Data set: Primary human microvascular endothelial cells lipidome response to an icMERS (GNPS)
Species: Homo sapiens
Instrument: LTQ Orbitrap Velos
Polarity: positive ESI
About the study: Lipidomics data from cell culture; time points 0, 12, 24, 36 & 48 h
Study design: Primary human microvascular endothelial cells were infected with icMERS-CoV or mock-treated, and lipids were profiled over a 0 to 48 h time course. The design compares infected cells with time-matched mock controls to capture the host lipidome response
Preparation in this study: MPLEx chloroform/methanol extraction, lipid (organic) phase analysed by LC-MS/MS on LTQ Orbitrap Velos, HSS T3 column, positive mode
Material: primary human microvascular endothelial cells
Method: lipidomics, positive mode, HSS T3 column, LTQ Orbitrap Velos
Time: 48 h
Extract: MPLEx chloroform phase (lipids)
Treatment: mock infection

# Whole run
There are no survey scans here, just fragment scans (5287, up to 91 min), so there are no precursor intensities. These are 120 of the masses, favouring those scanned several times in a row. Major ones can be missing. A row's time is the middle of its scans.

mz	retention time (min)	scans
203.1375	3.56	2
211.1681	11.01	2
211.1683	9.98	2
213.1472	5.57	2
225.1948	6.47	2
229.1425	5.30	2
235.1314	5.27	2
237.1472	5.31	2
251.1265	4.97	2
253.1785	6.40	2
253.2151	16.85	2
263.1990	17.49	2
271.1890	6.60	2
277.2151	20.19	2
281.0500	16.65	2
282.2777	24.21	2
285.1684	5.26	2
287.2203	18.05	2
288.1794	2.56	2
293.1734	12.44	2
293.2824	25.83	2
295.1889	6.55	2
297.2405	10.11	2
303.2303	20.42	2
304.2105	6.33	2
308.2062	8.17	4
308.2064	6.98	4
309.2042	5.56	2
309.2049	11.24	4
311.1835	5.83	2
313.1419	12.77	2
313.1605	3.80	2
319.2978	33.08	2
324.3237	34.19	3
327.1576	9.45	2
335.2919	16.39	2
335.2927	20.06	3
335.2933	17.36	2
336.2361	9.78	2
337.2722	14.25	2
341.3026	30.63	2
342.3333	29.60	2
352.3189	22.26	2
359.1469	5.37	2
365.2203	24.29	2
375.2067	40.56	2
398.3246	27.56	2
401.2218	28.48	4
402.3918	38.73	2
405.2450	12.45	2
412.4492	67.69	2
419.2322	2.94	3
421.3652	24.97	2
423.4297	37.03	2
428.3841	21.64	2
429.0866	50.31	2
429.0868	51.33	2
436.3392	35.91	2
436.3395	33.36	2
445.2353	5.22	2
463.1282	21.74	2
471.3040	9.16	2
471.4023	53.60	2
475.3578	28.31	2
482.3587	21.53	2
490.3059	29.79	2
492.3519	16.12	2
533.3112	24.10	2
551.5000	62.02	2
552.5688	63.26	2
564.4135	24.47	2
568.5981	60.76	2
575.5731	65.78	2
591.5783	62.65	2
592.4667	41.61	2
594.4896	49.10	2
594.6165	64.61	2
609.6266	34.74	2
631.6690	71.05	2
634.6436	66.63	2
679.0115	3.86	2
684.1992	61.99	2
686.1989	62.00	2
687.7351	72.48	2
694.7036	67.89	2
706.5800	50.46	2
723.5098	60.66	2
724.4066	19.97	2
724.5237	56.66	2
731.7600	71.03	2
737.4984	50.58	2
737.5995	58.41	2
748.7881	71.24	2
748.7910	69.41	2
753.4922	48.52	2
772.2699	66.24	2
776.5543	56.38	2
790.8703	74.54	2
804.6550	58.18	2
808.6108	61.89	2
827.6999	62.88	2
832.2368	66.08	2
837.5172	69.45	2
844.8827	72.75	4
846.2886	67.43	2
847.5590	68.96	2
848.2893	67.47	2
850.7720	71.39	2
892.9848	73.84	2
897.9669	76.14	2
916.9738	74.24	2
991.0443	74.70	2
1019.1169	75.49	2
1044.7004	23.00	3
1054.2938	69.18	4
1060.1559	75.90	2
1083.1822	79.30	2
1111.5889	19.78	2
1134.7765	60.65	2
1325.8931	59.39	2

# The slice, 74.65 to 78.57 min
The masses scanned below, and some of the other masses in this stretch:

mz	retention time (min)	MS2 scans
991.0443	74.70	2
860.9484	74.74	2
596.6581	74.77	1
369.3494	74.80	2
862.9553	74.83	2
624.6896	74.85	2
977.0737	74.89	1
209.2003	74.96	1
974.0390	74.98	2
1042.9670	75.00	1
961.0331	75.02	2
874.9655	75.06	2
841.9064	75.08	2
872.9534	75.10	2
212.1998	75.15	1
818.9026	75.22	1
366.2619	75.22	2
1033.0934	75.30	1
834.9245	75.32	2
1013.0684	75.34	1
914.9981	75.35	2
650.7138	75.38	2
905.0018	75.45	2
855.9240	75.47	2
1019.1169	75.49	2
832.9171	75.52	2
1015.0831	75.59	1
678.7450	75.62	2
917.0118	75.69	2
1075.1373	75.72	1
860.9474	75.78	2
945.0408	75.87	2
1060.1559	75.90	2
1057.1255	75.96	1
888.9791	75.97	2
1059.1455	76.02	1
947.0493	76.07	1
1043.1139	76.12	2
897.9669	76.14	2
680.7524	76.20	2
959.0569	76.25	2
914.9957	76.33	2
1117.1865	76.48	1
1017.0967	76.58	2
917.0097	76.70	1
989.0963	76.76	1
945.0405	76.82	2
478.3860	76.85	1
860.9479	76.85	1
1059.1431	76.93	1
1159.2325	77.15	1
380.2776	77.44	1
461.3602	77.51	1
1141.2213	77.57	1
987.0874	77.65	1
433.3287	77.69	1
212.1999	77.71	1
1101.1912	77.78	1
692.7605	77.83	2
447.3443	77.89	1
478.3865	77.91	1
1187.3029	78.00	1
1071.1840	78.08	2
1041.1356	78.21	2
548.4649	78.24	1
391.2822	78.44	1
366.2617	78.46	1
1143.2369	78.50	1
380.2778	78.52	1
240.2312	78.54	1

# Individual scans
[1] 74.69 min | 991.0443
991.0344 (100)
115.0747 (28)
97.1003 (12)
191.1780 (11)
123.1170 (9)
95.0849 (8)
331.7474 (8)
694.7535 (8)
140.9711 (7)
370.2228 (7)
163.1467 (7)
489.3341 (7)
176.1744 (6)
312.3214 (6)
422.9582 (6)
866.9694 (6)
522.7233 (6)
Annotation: Fragments with one fitting formula: 123.1170 C9H15+, 97.1003 C7H13+, 95.0849 C7H11+.

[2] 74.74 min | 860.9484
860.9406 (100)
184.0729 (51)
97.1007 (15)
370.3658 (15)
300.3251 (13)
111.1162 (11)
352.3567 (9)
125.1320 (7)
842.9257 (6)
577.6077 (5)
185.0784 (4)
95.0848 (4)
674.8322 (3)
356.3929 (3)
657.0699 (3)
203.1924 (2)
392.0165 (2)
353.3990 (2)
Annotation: Fragments with one fitting formula: 125.1320 C9H17+, 111.1162 C8H15+, 97.1007 C7H13+, 95.0848 C7H11+.

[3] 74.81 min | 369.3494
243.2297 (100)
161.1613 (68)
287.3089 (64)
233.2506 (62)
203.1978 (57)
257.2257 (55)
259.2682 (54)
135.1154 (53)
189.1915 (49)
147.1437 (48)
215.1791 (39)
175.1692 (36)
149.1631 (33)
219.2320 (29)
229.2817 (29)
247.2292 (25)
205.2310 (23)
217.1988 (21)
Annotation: The ion is C27H45+. A better scan would help confirm this. Much of the strong signal is not assigned to this ion.

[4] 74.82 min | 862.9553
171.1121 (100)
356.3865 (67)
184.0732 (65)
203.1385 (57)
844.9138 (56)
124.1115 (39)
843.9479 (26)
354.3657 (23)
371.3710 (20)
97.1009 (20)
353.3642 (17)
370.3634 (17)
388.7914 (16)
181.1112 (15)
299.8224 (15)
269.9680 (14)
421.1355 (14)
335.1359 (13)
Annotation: Fragments with one fitting formula: 171.1121 C8H15N2O2+, 124.1115 C8H14N+, 97.1009 C7H13+.

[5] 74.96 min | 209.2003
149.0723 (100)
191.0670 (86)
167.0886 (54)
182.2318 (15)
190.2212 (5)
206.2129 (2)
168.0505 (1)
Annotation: The ion is C13H25N2+. A better scan would help confirm this. Much of the strong signal is not assigned to this ion.

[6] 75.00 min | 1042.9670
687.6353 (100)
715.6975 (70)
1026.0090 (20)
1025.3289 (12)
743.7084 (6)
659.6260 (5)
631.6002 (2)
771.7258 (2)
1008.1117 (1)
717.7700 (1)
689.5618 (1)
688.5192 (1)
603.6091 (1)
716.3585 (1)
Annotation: Ion formula probably C67H128NO6+.

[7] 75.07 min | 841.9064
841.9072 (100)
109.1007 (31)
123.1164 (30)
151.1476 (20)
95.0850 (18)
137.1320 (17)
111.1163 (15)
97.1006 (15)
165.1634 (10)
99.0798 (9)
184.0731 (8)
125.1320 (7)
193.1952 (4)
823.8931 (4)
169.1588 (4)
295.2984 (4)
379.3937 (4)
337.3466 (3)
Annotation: Fragments with one fitting formula: 169.1588 C11H21O+, 165.1634 C12H21+, 151.1476 C11H19+, 137.1320 C10H17+, 125.1320 C9H17+, 123.1164 C9H15+, 111.1163 C8H15+, 109.1007 C8H13+, 97.1006 C7H13+, 95.0850 C7H11+.

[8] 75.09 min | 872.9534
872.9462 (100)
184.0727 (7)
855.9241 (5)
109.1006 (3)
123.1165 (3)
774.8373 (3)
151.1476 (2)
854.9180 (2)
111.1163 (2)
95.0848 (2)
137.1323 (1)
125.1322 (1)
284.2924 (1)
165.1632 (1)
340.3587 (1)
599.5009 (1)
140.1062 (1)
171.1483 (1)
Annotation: Fragments with one fitting formula: 165.1632 C12H21+, 151.1476 C11H19+, 137.1323 C10H17+, 125.1322 C9H17+, 123.1165 C9H15+, 111.1163 C8H15+, 109.1006 C8H13+, 95.0848 C7H11+.

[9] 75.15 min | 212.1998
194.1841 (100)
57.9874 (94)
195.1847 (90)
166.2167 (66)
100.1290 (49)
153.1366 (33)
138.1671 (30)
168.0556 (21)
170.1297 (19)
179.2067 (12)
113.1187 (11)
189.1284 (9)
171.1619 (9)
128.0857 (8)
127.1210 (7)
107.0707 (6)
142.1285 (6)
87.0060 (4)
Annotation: Ion formula probably C13H26NO+. Much of the strong signal is not assigned to this ion.

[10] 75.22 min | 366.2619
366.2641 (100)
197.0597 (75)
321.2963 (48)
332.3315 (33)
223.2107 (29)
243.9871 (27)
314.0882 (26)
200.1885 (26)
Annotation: Ion formula probably C21H36NO4+.

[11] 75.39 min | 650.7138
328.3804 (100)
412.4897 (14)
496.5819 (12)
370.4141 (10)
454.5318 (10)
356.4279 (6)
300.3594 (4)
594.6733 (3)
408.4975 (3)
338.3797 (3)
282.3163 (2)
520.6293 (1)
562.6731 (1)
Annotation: Ion formula probably C44H92NO+. A better scan would help confirm this. Much of the strong signal is not assigned to this ion.

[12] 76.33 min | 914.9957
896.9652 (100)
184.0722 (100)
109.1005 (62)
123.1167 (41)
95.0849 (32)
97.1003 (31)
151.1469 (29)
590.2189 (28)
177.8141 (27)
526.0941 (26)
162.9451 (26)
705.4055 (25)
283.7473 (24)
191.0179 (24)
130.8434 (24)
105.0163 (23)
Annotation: Fragments with one fitting formula: 151.1469 C11H19+, 123.1167 C9H15+, 109.1005 C8H13+, 97.1003 C7H13+, 95.0849 C7H11+.

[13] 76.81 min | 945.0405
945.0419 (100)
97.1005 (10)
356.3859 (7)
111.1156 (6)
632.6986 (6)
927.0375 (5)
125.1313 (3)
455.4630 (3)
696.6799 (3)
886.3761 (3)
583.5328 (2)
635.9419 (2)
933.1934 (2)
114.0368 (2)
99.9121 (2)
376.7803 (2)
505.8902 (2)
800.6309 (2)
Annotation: Fragments with one fitting formula: 125.1313 C9H17+, 97.1005 C7H13+.

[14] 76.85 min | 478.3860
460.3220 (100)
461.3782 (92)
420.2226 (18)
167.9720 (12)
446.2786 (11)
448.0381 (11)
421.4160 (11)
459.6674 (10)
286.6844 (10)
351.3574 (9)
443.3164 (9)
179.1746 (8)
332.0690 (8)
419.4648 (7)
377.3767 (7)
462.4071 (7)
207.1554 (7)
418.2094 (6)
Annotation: Ion formula probably C29H52NO4+. A better scan would help confirm this.

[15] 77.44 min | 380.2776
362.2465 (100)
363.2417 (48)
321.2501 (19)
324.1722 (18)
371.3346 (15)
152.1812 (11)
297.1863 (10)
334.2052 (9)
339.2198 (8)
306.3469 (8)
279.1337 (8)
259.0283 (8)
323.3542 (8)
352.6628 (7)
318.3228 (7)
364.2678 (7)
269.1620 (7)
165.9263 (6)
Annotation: Ion formula probably C22H38NO4+. A better scan would help confirm this.

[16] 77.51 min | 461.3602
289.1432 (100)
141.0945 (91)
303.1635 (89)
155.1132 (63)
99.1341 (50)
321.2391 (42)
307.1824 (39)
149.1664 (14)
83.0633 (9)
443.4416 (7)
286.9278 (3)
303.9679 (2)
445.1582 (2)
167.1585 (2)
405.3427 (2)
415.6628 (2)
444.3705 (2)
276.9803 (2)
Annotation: Ion formula probably C29H49O4+. This ion alone may not settle the call. Much of the strong signal is not assigned to this ion.

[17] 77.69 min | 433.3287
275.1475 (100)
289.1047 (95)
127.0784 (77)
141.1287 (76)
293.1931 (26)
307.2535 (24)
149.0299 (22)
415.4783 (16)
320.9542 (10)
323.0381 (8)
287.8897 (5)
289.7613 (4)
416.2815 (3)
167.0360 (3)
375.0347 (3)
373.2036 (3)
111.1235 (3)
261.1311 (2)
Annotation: Ion formula probably C27H45O4+. A better scan would help confirm this. Much of the strong signal is not assigned to this ion.

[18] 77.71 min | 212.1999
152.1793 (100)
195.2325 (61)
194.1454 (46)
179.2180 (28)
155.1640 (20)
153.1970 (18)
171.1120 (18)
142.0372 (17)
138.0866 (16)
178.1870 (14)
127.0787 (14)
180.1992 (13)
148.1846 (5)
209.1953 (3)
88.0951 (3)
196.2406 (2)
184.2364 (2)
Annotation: Ion formula probably C13H26NO+. Much of the strong signal is not assigned to this ion.

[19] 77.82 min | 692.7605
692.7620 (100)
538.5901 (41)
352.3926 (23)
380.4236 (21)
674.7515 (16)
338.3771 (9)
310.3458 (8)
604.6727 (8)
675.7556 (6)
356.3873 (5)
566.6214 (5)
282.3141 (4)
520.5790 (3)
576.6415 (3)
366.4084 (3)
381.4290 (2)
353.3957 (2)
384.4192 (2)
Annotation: Likely inorganic or metal-containing ion. A better scan would help confirm this.

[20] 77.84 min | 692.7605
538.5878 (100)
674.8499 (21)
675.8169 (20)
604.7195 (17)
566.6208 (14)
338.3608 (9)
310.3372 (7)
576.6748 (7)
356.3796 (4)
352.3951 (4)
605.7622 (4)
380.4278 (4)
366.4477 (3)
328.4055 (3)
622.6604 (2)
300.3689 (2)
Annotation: Likely inorganic or metal-containing ion.

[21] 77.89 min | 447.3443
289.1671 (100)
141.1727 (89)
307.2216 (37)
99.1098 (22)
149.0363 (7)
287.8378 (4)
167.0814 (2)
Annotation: Ion formula probably C28H47O4+. Much of the strong signal is not assigned to this ion.

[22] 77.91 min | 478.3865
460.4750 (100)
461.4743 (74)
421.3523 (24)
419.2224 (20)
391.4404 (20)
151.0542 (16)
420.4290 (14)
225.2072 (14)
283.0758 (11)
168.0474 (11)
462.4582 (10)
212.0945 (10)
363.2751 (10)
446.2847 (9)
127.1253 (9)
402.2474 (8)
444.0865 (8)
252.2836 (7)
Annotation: Ion formula probably C29H52NO4+. Much of the strong signal is not assigned to this ion.

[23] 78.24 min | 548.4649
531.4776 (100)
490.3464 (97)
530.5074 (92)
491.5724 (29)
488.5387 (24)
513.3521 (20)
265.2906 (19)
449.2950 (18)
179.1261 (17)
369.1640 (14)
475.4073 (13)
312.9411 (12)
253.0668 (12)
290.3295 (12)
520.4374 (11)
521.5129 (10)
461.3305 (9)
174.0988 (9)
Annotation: Ion formula probably C34H62NO4+. A better scan would help confirm this.

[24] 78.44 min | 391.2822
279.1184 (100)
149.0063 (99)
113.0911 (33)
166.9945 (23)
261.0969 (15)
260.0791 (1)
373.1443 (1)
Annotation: Ion formula probably C24H39O4+. A better scan would help confirm this. Much of the strong signal is not assigned to this ion.

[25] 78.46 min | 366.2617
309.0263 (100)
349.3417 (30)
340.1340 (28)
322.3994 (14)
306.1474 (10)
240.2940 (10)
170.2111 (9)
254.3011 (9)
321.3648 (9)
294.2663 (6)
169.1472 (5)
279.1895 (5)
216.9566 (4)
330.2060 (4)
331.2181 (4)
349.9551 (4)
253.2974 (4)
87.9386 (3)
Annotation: Ion formula probably C21H36NO4+. Much of the strong signal is not assigned to this ion.

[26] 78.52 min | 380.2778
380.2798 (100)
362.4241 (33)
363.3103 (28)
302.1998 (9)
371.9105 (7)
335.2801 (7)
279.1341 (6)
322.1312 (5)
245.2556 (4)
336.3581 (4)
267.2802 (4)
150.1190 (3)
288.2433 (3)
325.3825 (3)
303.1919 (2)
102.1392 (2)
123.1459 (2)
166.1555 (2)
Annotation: Ion formula probably C22H38NO4+. A better scan would help confirm this.

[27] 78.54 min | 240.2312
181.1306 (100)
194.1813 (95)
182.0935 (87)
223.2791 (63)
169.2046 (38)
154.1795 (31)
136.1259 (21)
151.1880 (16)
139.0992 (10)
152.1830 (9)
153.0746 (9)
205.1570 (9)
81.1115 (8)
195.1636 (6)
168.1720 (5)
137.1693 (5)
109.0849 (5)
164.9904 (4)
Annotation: Ion formula probably C15H30NO+. A better scan would help confirm this. Much of the strong signal is not assigned to this ion.

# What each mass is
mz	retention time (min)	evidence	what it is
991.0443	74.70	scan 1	unassigned
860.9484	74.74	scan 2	unassigned
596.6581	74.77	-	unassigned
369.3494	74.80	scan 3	probably C27H45+ (the spectrum may be mixed)
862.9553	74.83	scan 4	unassigned
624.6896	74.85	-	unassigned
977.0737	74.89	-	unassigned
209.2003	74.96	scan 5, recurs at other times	probably C13H25N2+ (the spectrum may be mixed) (perhaps background, or a peak's tail)
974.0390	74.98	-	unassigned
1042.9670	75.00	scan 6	tentatively C67H128NO6+
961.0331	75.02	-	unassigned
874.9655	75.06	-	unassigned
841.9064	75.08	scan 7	unassigned
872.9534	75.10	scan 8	unassigned
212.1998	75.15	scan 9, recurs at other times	tentatively C13H26NO+ (the spectrum may be mixed) (perhaps background, or a peak's tail)
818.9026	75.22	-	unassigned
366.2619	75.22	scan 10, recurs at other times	tentatively C21H36NO4+ (perhaps background, or a peak's tail)
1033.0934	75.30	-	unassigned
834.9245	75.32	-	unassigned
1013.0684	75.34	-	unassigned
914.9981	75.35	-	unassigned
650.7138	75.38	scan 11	tentatively C44H92NO+ (the spectrum may be mixed)
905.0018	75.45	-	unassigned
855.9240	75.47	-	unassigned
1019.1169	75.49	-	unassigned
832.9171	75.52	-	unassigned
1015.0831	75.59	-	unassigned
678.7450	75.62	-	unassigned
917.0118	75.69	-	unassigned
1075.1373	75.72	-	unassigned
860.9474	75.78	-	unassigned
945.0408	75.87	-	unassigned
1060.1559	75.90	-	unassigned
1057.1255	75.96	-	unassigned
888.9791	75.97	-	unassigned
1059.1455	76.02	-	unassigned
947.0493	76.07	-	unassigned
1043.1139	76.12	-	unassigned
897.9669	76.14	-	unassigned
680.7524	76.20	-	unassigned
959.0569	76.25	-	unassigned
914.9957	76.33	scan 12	unassigned
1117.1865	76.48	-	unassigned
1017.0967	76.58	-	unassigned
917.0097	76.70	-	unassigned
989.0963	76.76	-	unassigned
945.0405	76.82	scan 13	unassigned
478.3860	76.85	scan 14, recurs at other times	tentatively C29H52NO4+ (perhaps background, or a peak's tail)
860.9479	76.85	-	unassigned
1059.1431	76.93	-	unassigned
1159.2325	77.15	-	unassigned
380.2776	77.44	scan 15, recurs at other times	tentatively C22H38NO4+ (perhaps background, or a peak's tail)
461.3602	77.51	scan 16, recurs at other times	tentatively C29H49O4+ (the spectrum may be mixed) (perhaps background, or a peak's tail)
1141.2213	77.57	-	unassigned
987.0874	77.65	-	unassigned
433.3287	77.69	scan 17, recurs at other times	tentatively C27H45O4+ (the spectrum may be mixed) (perhaps background, or a peak's tail)
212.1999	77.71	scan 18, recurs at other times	tentatively C13H26NO+ (the spectrum may be mixed) (perhaps background, or a peak's tail)
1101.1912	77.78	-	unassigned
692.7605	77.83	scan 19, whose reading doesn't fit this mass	unassigned
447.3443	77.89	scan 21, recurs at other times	tentatively C28H47O4+ (the spectrum may be mixed) (perhaps background, or a peak's tail)
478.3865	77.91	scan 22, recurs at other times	tentatively C29H52NO4+ (the spectrum may be mixed) (perhaps background, or a peak's tail)
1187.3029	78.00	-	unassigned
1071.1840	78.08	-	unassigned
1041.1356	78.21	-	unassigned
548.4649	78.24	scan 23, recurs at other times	tentatively C34H62NO4+ (perhaps background, or a peak's tail)
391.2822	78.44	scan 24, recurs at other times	tentatively C24H39O4+ (the spectrum may be mixed) (perhaps background, or a peak's tail)
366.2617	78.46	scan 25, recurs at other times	tentatively C21H36NO4+ (the spectrum may be mixed) (perhaps background, or a peak's tail)
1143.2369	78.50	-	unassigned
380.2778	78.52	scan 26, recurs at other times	tentatively C22H38NO4+ (perhaps background, or a peak's tail)
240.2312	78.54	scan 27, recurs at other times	tentatively C15H30NO+ (the spectrum may be mixed) (perhaps background, or a peak's tail)